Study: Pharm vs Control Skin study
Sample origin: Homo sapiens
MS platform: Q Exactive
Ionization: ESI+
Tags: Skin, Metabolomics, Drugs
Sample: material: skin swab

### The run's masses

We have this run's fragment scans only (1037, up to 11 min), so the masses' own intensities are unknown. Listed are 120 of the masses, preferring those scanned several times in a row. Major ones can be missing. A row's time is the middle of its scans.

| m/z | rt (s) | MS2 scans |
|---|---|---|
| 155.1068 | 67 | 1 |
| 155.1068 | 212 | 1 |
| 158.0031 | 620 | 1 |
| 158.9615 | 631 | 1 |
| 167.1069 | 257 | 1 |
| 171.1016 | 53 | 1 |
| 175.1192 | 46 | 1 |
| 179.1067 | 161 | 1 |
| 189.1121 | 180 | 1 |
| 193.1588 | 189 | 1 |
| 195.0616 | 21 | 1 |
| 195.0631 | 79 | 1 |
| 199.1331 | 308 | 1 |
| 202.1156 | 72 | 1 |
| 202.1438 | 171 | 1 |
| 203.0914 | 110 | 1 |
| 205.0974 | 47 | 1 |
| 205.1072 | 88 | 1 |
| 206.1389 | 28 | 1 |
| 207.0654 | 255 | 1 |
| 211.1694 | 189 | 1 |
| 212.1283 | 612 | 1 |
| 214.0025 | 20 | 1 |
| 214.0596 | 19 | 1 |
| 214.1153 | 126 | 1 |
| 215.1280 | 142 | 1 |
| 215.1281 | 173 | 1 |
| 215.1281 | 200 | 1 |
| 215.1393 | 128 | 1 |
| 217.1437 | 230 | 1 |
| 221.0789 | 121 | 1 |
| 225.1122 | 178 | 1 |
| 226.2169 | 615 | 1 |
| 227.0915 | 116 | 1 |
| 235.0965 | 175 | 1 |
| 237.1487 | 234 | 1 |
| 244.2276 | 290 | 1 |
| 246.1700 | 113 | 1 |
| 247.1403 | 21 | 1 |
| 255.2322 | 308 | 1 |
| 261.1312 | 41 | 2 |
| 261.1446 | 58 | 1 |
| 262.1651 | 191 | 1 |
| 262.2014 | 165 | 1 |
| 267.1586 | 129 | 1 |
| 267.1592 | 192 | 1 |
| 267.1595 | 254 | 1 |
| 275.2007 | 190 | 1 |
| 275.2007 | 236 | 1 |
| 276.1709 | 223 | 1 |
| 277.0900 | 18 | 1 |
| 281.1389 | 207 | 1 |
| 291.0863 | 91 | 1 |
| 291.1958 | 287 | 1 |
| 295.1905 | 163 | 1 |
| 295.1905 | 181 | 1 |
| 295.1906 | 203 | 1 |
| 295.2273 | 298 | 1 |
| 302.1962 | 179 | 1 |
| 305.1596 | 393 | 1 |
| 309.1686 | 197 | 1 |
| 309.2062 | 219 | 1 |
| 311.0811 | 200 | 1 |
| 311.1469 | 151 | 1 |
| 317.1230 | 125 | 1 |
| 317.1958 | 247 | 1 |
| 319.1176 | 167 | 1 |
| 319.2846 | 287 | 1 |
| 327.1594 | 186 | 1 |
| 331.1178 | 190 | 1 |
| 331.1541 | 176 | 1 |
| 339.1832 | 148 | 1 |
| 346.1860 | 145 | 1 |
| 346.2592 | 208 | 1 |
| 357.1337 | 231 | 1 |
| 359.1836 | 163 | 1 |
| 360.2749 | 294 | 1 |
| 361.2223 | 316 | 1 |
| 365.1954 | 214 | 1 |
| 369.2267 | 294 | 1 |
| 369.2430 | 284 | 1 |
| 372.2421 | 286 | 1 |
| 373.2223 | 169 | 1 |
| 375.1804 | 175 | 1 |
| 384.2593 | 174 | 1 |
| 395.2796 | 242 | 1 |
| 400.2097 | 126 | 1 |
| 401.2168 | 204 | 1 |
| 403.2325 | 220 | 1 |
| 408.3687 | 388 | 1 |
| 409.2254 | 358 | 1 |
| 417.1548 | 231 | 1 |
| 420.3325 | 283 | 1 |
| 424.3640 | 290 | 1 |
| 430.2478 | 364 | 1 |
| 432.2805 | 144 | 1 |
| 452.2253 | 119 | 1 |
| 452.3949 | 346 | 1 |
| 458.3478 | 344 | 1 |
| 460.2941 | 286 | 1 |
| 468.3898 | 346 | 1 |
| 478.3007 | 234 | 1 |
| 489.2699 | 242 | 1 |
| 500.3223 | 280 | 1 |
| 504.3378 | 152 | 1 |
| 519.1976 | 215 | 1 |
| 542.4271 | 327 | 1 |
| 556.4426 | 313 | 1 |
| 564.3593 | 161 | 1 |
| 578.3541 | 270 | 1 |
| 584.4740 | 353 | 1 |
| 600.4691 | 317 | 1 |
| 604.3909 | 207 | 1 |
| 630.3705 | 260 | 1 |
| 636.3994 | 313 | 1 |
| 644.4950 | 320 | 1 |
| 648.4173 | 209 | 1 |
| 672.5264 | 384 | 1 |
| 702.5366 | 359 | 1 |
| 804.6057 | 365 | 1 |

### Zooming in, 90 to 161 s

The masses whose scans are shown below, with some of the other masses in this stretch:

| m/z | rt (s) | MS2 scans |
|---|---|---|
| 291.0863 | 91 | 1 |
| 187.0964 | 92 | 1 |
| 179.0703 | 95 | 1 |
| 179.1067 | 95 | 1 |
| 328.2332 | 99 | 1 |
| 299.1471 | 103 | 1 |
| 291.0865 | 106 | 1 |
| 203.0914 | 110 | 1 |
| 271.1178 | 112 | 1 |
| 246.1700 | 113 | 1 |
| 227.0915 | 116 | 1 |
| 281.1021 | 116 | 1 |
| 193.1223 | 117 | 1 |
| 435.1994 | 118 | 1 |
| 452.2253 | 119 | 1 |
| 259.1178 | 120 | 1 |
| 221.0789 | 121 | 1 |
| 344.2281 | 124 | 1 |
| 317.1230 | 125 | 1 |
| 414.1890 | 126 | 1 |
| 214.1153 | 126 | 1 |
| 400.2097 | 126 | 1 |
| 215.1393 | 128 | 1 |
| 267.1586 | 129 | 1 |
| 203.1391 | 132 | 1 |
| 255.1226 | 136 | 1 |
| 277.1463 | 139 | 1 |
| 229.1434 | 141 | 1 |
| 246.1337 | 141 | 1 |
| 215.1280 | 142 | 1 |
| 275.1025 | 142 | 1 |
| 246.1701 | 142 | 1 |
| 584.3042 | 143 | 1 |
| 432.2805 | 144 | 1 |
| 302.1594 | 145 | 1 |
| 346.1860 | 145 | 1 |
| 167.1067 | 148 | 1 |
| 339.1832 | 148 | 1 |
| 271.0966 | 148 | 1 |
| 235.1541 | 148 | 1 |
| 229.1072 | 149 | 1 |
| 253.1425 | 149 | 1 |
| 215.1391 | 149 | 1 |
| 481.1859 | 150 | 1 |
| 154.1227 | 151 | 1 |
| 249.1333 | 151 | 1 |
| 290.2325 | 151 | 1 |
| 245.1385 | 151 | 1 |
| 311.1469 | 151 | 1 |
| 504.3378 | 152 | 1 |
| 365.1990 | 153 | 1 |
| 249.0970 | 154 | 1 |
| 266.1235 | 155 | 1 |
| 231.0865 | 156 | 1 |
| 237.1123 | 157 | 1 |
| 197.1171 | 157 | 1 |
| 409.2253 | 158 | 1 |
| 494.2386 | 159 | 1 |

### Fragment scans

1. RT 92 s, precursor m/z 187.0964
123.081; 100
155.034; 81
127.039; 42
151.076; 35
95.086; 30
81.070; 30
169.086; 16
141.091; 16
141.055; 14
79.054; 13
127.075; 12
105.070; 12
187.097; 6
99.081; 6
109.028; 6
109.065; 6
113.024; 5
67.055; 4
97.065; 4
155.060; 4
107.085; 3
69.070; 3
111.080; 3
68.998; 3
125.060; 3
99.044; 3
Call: Likely formula C9H14O4 ([M+H]+, ion C9H15O4+).
Fragment ions:
m/z 67.055 C5H7+ (C4H8O4 lost)
m/z 79.054 C6H7+ (C3H8O4 lost)
m/z 81.070 C6H9+ (C3H6O4 lost)
m/z 95.086 C7H11+ (C2H4O4 lost)
m/z 97.065 C6H9O+ (C3H6O3 lost)
m/z 99.081 C6H11O+ (C3H4O3 lost)
m/z 105.070 C8H9+
m/z 109.028 C6H5O2+
m/z 109.065 C7H9O+ (C2H6O3 lost)
m/z 113.024 C5H5O3+ (C4H10O lost)
m/z 123.081 C8H11O+ (CH2O2 + H2O lost)
m/z 127.039 C6H7O3+ (C3H8O lost)
m/z 127.075 C7H11O2+ (C2H4O2 lost)
m/z 141.055 C7H9O3+ (C2H6O lost)
m/z 141.091 C8H13O2+ (CH2O2 lost)
m/z 151.076 C9H11O2+ (2 H2O lost)
m/z 169.086 C9H13O3+ (H2O lost)
m/z 187.097 precursor

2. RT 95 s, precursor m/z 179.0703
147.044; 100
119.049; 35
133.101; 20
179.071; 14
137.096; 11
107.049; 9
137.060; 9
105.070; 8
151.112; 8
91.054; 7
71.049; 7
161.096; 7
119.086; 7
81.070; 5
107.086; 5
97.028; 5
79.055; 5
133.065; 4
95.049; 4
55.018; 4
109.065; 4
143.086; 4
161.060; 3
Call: [M+H]+ of C10H10O3; a weak lead is Methyl 4-hydroxycinnamate, COC(=O)C=Cc1ccc(O)cc1 or something close to it.
Ranked candidates for C10H10O3 [M+H]+:
Methyl 4-hydroxycinnamate, COC(=O)C=Cc1ccc(O)cc1, p=0.39
Coniferyl aldehyde, COc1cc(C=CC=O)ccc1O, p=0.07
not listed, p=0.54
Fragment ions:
m/z 71.049 C4H7O+ (C6H4O2 lost)
m/z 79.055 C6H7+ (C4H4O3 lost)
m/z 81.070 C6H9+ (C4H2O3 lost)
m/z 91.054 C7H7+ (C3H4O3 lost)
m/z 95.049 C6H7O+ (C4H4O2 lost)
m/z 97.028 C5H5O2+ (C5H6O lost)
m/z 105.070 C8H9+ (C2H2O3 lost)
m/z 107.049 C7H7O+ (C3H4O2 lost)
m/z 107.086 C8H11+ (C2O3 lost)
m/z 119.049 C8H7O+ (C2H4O2 lost)
m/z 133.065 C9H9O+ (CH2O2 lost)
m/z 137.060 C8H9O2+ (C2H2O lost)
m/z 147.044 C9H7O2+ (CH4O lost)
m/z 179.071 precursor

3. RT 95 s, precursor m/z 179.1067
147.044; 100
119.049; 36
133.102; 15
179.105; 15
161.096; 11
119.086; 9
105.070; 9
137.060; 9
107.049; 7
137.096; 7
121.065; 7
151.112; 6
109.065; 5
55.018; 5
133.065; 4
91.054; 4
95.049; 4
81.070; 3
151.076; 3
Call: Composition C11H15O2+; not identified further. Much of the strong signal is not assigned to this ion.

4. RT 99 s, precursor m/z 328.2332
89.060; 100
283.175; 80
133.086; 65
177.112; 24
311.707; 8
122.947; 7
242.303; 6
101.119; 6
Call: Tentatively CCOCCOCCOCCOCCOCCOCCO (C14H30O7, [M+NH4]+).
Ranked candidates for C14H30O7 [M+NH4]+:
CCOCCOCCOCCOCCOCCOCCO, p=0.62
not listed, p=0.38
Fragment ions:
m/z 89.060 C4H9O2+
m/z 133.086 C6H13O3+
m/z 177.112 C8H17O4+
m/z 283.175 C12H27O7+ (C2H7N lost)

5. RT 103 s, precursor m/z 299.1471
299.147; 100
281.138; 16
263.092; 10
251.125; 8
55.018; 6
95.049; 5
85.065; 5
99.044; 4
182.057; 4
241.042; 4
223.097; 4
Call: Tentative composition C13H24NaO6+.

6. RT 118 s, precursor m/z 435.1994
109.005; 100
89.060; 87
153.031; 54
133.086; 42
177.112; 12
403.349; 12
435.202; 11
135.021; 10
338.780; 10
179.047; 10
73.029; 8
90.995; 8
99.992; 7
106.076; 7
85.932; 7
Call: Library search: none. Formula candidates: C21H32NaO8+ 0.62; C18H36KO9+ 0.14. If right, neutral C21H32O8, [M+Na]+. If C21H32NaO8+: assigned ions: 177.112 C8H17O4+, 153.031 C9H6NaO+, 133.086 C6H13O3+, 89.060 C4H9O2+, 73.029 C3H5O2+.

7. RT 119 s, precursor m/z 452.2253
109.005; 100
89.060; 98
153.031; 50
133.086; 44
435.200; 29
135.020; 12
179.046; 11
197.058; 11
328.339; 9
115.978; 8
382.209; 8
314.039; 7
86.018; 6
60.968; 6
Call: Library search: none. Formula candidates: C21H35NNaO8+ 0.59. If right, neutral C21H35NO8, [M+Na]+. If C21H35NNaO8+: fragments: 435.200 C21H32NaO8+, 133.086 C6H13O3+, 89.060 C4H9O2+.

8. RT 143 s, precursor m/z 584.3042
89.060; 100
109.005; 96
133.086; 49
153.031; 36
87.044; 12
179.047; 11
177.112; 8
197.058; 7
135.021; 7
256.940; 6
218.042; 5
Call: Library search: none. Formula candidates: C27H47NNaO11+ 0.56. If right, neutral C27H47NO11, [M+Na]+. If C27H47NNaO11+: peaks explained: 177.112 C8H17O4+, 133.086 C6H13O3+, 89.060 C4H9O2+, 87.044 C4H7O2+.

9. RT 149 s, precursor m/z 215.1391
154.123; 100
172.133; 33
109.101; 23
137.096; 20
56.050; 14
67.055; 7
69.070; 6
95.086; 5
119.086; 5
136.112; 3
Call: [M+H]+ of C10H18N2O3, probably Dethiobiotin, CC1NC(=O)NC1CCCCCC(=O)O.
Ranked candidates for C10H18N2O3 [M+H]+:
Dethiobiotin, CC1NC(=O)NC1CCCCCC(=O)O, p=0.78
not listed, p=0.22
Fragment ions:
m/z 56.050 C3H6N+ (C7H13NO3 lost)
m/z 67.055 C5H7+ (C5H12N2O3 lost)
m/z 69.070 C5H9+ (C5H10N2O3 lost)
m/z 95.086 C7H11+ (C3H8N2O3 lost)
m/z 109.101 C8H13+ (C2H6N2O3 lost)
m/z 119.086 C9H11+
m/z 137.096 C9H13O+ (CH6N2O2 lost)
m/z 154.123 C9H16NO+ (CH3NO2 lost)
m/z 172.133 C9H18NO2+ (HNCO lost)

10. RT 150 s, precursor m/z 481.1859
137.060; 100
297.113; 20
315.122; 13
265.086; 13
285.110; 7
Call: Tentative composition C27H29O8+.
Fragment ions:
m/z 137.060 C8H9O2+
m/z 265.086 C17H13O3+
m/z 297.113 C18H17O4+ (C9H12O4 lost)
m/z 315.122 C18H19O5+ (C9H10O3 lost)

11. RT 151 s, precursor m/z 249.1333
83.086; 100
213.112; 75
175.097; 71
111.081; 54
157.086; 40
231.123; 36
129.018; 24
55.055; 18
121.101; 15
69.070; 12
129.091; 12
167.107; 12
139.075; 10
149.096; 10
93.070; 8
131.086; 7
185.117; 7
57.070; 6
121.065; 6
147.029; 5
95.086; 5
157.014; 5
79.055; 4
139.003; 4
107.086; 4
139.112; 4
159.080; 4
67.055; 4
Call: A weak lead: MG 8:1;O2, C11H20O6, [M+H]+.
Fragment ions:
m/z 55.055 C4H7+ (C7H14O6 lost)
m/z 57.070 C4H9+ (C7H12O6 lost)
m/z 69.070 C5H9+ (C6H12O6 lost)
m/z 79.055 C6H7+
m/z 83.086 C6H11+ (C5H10O6 lost)
m/z 93.070 C7H9+
m/z 95.086 C7H11+ (C4H10O6 lost)
m/z 107.086 C8H11+
m/z 111.081 C7H11O+ (C4H10O5 lost)
m/z 121.065 C8H9O+
m/z 121.101 C9H13+
m/z 129.018 C5H5O4+
m/z 129.091 C7H13O2+ (C4H8O4 lost)
m/z 131.086 C10H11+
m/z 139.075 C8H11O2+
m/z 139.112 C9H15O+ (C2H6O5 lost)
m/z 147.029 C5H7O5+ (C6H14O lost)
m/z 149.096 C10H13O+
m/z 157.086 C8H13O3+ (C3H8O3 lost)
m/z 167.107 C10H15O2+
m/z 175.097 C8H15O4+ (C3H6O2 lost)
m/z 185.117 C10H17O3+ (CH2O2 + H2O lost)
m/z 213.112 C11H17O4+ (2 H2O lost)
m/z 231.123 C11H19O5+ (H2O lost)

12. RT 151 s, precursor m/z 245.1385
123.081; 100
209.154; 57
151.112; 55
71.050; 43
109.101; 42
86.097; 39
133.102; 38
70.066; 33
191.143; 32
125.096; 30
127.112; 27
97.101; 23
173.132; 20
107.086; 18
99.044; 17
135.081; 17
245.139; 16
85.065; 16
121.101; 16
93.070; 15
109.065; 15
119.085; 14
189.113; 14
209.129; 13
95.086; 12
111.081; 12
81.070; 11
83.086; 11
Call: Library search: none. No formula scored well. Losses from the precursor: C6H10O5 to 83.086. Fragments with one fitting formula: 151.112 C10H15O+, 127.112 C8H15O+, 125.096 C8H13O+, 123.081 C8H11O+, 121.101 C9H13+, 111.081 C7H11O+, 109.101 C8H13+, 109.065 C7H9O+, 107.086 C8H11+, 99.044 C5H7O2+, 97.101 C7H13+, 95.086 C7H11+, 93.070 C7H9+, 86.097 C5H12N+, 85.065 C5H9O+, 83.086 C6H11+, 81.070 C6H9+, 71.050 C4H7O+, 70.066 C4H8N+. Possible markers: 86.097 (leucine or isoleucine immonium), 70.066 (proline immonium).

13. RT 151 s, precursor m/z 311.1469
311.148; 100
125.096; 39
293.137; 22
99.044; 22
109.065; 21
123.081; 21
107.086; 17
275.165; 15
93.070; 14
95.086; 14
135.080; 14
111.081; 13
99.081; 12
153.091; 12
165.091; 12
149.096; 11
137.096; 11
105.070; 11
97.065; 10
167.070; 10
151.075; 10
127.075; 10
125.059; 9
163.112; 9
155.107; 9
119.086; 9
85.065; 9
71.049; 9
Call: Likely formula C14H24O6 ([M+Na]+, ion C14H24NaO6+).
Fragment ions:
m/z 71.049 C4H7O+
m/z 85.065 C5H9O+
m/z 93.070 C7H9+
m/z 95.086 C7H11+
m/z 97.065 C6H9O+
m/z 99.044 C5H7O2+
m/z 99.081 C6H11O+
m/z 105.070 C8H9+
m/z 107.086 C8H11+
m/z 109.065 C7H9O+
m/z 111.081 C7H11O+
m/z 119.086 C9H11+
m/z 123.081 C8H11O+ (C6H13NaO5 lost)
m/z 125.059 C7H9O2+ (C7H15NaO4 lost)
m/z 125.096 C8H13O+ (C6H11NaO5 lost)
m/z 127.075 C7H11O2+ (C7H13NaO4 lost)
m/z 135.080 C9H11O+
m/z 137.096 C9H13O+ (C5H11NaO5 lost)
m/z 149.096 C10H13O+
m/z 151.075 C9H11O2+
m/z 153.091 C9H13O2+ (C5H11NaO4 lost)
m/z 155.107 C9H15O2+ (C5H9NaO4 lost)
m/z 163.112 C11H15O+
m/z 165.091 C10H13O2+
m/z 167.070 C9H11O3+
m/z 293.137 C14H22NaO5+ (H2O lost)
m/z 311.148 precursor

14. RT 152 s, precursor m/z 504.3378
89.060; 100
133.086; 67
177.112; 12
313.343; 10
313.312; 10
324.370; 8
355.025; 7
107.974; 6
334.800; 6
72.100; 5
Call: Tentatively CCOCCOCCOCCOCCOCCOCCOCCOCCOCCOCCO (C22H46O11, [M+NH4]+). Likely class: Organooxygen compounds.
Ranked candidates for C22H46O11 [M+NH4]+:
CCOCCOCCOCCOCCOCCOCCOCCOCCOCCOCCO, p=0.60
OCCOCCOCCOCCOCCCCOCCOCCOCCOCCOCCO, p=0.03
not listed, p=0.37
Fragment ions:
m/z 89.060 C4H9O2+
m/z 133.086 C6H13O3+
m/z 177.112 C8H17O4+

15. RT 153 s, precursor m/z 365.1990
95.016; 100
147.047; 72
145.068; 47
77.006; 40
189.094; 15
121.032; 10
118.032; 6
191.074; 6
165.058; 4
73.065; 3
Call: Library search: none. Formula candidates: C17H33O6S+ 0.10.

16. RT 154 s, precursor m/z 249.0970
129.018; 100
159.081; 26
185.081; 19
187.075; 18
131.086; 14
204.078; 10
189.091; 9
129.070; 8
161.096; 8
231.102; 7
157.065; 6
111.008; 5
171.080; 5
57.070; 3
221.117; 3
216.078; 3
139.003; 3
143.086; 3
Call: Likely formula C10H16O7 ([M+H]+, ion C10H17O7+).
Ranked candidates for C10H16O7 [M+H]+:
2-(2-butan-2-yloxy-2-oxoethyl)-2-hydroxybutanedioic acid, CCC(C)OC(=O)CC(O)(CC(=O)O)C(=O)O, p=0.10
CCOC(=O)CC(O)(CC(=O)OCC)C(=O)O, p=0.08
5-ethoxy-3-ethoxycarbonyl-3-hydroxy-5-oxopentanoic acid, CCOC(=O)CC(O)(CC(=O)O)C(=O)OCC, p=0.05
2-(2-butoxy-2-oxoethyl)-2-hydroxybutanedioic acid, CCCCOC(=O)CC(O)(CC(=O)O)C(=O)O, p=0.05
3-butoxycarbonyl-3-hydroxypentanedioic acid, CCCCOC(=O)C(O)(CC(=O)O)CC(=O)O (in silico), p=0.04
not listed, p=0.68
Fragment ions:
m/z 111.008 C5H3O3+
m/z 129.018 C5H5O4+ (C5H12O3 lost)
m/z 185.081 C9H13O4+ (CH2O2 + H2O lost)

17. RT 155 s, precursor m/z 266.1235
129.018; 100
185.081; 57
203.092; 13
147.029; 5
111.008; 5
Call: Appears at about the same time as scan 16, and together they fit one molecule, C10H16O7, as [M+H]+ there and [M+NH4]+ here. Tentatively 2-(2-butoxy-2-oxoethyl)-2-hydroxybutanedioic acid, CCCCOC(=O)CC(O)(CC(=O)O)C(=O)O (C10H16O7, [M+NH4]+).
Ranked candidates for C10H16O7 [M+NH4]+:
2-(2-butoxy-2-oxoethyl)-2-hydroxybutanedioic acid, CCCCOC(=O)CC(O)(CC(=O)O)C(=O)O, p=0.60
not listed, p=0.40
Fragment ions:
m/z 111.008 C5H3O3+
m/z 129.018 C5H5O4+
m/z 147.029 C5H7O5+ (C5H13NO2 lost)
m/z 185.081 C9H13O4+
m/z 203.092 C9H15O5+ (CH5NO2 lost)

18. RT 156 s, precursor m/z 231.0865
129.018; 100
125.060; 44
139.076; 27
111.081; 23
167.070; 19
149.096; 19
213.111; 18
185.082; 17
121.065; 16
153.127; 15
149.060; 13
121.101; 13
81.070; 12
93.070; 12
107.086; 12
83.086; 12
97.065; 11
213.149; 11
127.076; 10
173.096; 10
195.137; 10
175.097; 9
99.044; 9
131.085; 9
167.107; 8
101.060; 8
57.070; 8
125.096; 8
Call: Composition C10H15O6+; not identified further.
Fragment ions:
m/z 57.070 C4H9+ (C6H6O6 lost)
m/z 81.070 C6H9+ (C4H6O6 lost)
m/z 83.086 C6H11+ (C4H4O6 lost)
m/z 93.070 C7H9+ (C3H6O6 lost)
m/z 97.065 C6H9O+ (C4H6O5 lost)
m/z 99.044 C5H7O2+ (C5H8O4 lost)
m/z 101.060 C5H9O2+ (C5H6O4 lost)
m/z 107.086 C8H11+ (C2H4O6 lost)
m/z 111.081 C7H11O+ (C3H4O5 lost)
m/z 121.065 C8H9O+ (C2H6O5 lost)
m/z 125.060 C7H9O2+ (C3H6O4 lost)
m/z 125.096 C8H13O+ (C2H2O5 lost)
m/z 127.076 C7H11O2+ (C3H4O4 lost)
m/z 129.018 C5H5O4+ (C5H10O2 lost)
m/z 139.076 C8H11O2+ (C2H4O4 lost)
m/z 149.060 C9H9O2+
m/z 167.070 C9H11O3+ (CH2O2 + H2O lost)
m/z 175.097 C8H15O4+ (C2O2 lost)
m/z 185.082 C9H13O4+ (CH2O2 lost)

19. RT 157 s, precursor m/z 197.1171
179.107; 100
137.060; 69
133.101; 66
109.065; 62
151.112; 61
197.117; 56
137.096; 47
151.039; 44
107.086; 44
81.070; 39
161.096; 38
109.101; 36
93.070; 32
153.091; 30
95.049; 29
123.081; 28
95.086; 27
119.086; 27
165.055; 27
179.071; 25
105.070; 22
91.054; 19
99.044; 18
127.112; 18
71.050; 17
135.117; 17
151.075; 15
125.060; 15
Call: Tentatively Loliolide, CC1(C)CC(O)CC2(C)OC(=O)C=C12 (C11H16O3, [M+H]+).
Ranked candidates for C11H16O3 [M+H]+:
Loliolide, CC1(C)CC(O)CC2(C)OC(=O)C=C12, p=0.60
not listed, p=0.40
Fragment ions:
m/z 71.050 C4H7O+ (C7H10O2 lost)
m/z 81.070 C6H9+ (C5H8O3 lost)
m/z 91.054 C7H7+ (C4H10O3 lost)
m/z 93.070 C7H9+ (C4H8O3 lost)
m/z 95.049 C6H7O+ (C5H10O2 lost)
m/z 95.086 C7H11+ (C4H6O3 lost)
m/z 99.044 C5H7O2+ (C6H10O lost)
m/z 105.070 C8H9+ (C3H8O3 lost)
m/z 107.086 C8H11+ (C3H6O3 lost)
m/z 109.065 C7H9O+ (C4H8O2 lost)
m/z 109.101 C8H13+ (C3H4O3 lost)
m/z 119.086 C9H11+ (C2H6O3 lost)
m/z 123.081 C8H11O+ (C3H6O2 lost)
m/z 125.060 C7H9O2+ (C4H8O lost)
m/z 127.112 C8H15O+ (C3H2O2 lost)
m/z 133.101 C10H13+ (CH2O2 + H2O lost)
m/z 135.117 C10H15+ (CH2O3 lost)
m/z 137.060 C8H9O2+ (C3H8O lost)
m/z 137.096 C9H13O+ (C2H4O2 lost)
m/z 151.075 C9H11O2+ (C2H6O lost)
m/z 151.112 C10H15O+ (CH2O2 lost)
m/z 153.091 C9H13O2+ (C2H4O lost)
m/z 161.096 C11H13O+ (2 H2O lost)
m/z 179.107 C11H15O2+ (H2O lost)
m/z 197.117 precursor

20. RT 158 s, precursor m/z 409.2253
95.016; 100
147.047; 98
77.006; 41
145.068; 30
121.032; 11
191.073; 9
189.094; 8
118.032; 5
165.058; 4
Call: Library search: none. Formula candidates: C19H37O7S+ 0.08.

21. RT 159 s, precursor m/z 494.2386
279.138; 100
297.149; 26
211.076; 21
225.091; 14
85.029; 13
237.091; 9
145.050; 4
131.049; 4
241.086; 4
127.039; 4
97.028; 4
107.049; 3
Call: Likely formula C25H32O9 ([M+NH4]+, ion C25H36NO9+). Much of the strong signal is not assigned to this ion.

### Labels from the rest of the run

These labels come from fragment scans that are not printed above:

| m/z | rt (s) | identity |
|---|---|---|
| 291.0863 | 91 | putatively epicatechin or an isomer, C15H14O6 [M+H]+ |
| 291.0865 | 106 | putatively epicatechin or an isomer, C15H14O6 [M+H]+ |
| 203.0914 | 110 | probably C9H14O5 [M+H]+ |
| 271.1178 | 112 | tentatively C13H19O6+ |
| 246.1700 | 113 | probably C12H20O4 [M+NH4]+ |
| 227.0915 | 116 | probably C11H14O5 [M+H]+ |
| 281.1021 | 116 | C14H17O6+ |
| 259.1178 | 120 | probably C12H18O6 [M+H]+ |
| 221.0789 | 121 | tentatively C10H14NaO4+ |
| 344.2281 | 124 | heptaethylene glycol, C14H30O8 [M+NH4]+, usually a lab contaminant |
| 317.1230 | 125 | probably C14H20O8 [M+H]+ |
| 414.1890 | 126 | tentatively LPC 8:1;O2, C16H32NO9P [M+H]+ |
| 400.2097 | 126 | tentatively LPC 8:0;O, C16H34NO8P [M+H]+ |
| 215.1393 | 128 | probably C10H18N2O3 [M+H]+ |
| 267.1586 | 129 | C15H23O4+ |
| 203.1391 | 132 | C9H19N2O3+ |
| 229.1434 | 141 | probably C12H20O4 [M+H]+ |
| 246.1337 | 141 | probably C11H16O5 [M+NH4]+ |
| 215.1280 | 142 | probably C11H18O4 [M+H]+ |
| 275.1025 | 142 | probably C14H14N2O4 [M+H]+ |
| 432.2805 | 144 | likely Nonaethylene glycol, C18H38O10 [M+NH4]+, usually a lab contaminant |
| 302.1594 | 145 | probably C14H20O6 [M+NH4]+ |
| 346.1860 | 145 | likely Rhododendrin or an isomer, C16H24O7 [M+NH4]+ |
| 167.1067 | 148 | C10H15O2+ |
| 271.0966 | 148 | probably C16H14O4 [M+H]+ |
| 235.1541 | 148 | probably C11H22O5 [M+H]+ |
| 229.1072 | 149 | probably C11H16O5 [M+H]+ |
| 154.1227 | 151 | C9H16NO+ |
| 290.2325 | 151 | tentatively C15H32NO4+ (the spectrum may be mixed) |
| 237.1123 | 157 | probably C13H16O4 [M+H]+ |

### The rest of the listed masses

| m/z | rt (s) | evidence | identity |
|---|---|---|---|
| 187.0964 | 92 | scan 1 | probably C9H14O4 [M+H]+ |
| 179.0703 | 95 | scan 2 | tentatively Methyl 4-hydroxycinnamate or an isomer, C10H10O3 [M+H]+ |
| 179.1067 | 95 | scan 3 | probably C11H15O2+ (the spectrum may be mixed) |
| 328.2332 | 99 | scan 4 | tentatively CCOCCOCCOCCOCCOCCOCCO, C14H30O7 [M+NH4]+, usually a lab contaminant |
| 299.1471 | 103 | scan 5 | tentatively C13H24NaO6+ |
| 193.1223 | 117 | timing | probably [M+H-2H2O]+ of the molecule that gives 246.1700 (C12H20O4) |
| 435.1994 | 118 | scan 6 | unknown |
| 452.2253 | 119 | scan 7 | unknown |
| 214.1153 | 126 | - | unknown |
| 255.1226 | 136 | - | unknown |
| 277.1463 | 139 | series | probably an ethoxylated polymer, in a series 44.026 Da apart in neutral mass |
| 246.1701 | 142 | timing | probably [M+NH4]+ of the molecule that gives 229.1434 (C12H20O4) |
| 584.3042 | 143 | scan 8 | unknown |
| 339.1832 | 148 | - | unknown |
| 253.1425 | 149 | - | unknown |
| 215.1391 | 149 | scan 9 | likely Dethiobiotin, C10H18N2O3 [M+H]+ |
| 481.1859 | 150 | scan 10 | tentatively C27H29O8+ |
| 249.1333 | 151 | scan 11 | tentatively MG 8:1;O2, C11H20O6 [M+H]+ |
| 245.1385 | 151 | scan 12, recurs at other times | unknown (perhaps background, or a peak's tail) |
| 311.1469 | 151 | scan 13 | probably C14H24O6 [M+Na]+ |
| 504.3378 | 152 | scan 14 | tentatively CCOCCOCCOCCOCCOCCOCCOCCOCCOCCOCCO, C22H46O11 [M+NH4]+, usually a lab contaminant |
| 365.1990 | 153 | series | probably an ethoxylated polymer, in a series 44.026 Da apart in neutral mass |
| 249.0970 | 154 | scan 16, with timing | probably [M+H]+ of the molecule that gives 266.1235 (C10H16O7) |
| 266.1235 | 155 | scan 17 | tentatively 2-(2-butoxy-2-oxoethyl)-2-hydroxybutanedioic acid, C10H16O7 [M+NH4]+ |
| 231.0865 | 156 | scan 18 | C10H15O6+ |
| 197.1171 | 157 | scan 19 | tentatively Loliolide, C11H16O3 [M+H]+ |
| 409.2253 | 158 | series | probably an ethoxylated polymer, in a series 44.026 Da apart in neutral mass |
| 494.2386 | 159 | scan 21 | probably C25H32O9 [M+NH4]+ (the spectrum may be mixed) |

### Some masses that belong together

- At 113 s, 2 masses probably come from one molecule, C12H20O4: 246.1700 [M+NH4]+ and 193.1223 [M+H-2H2O]+.
- At 141 s, 2 masses probably come from one molecule, C12H20O4: 229.1434 [M+H]+ and 246.1701 [M+NH4]+.
- At 155 s, 2 masses probably come from one molecule, tentatively 2-(2-butoxy-2-oxoethyl)-2-hydroxybutanedioic acid (C10H16O7): 266.1235 [M+NH4]+ and 249.0970 [M+H]+.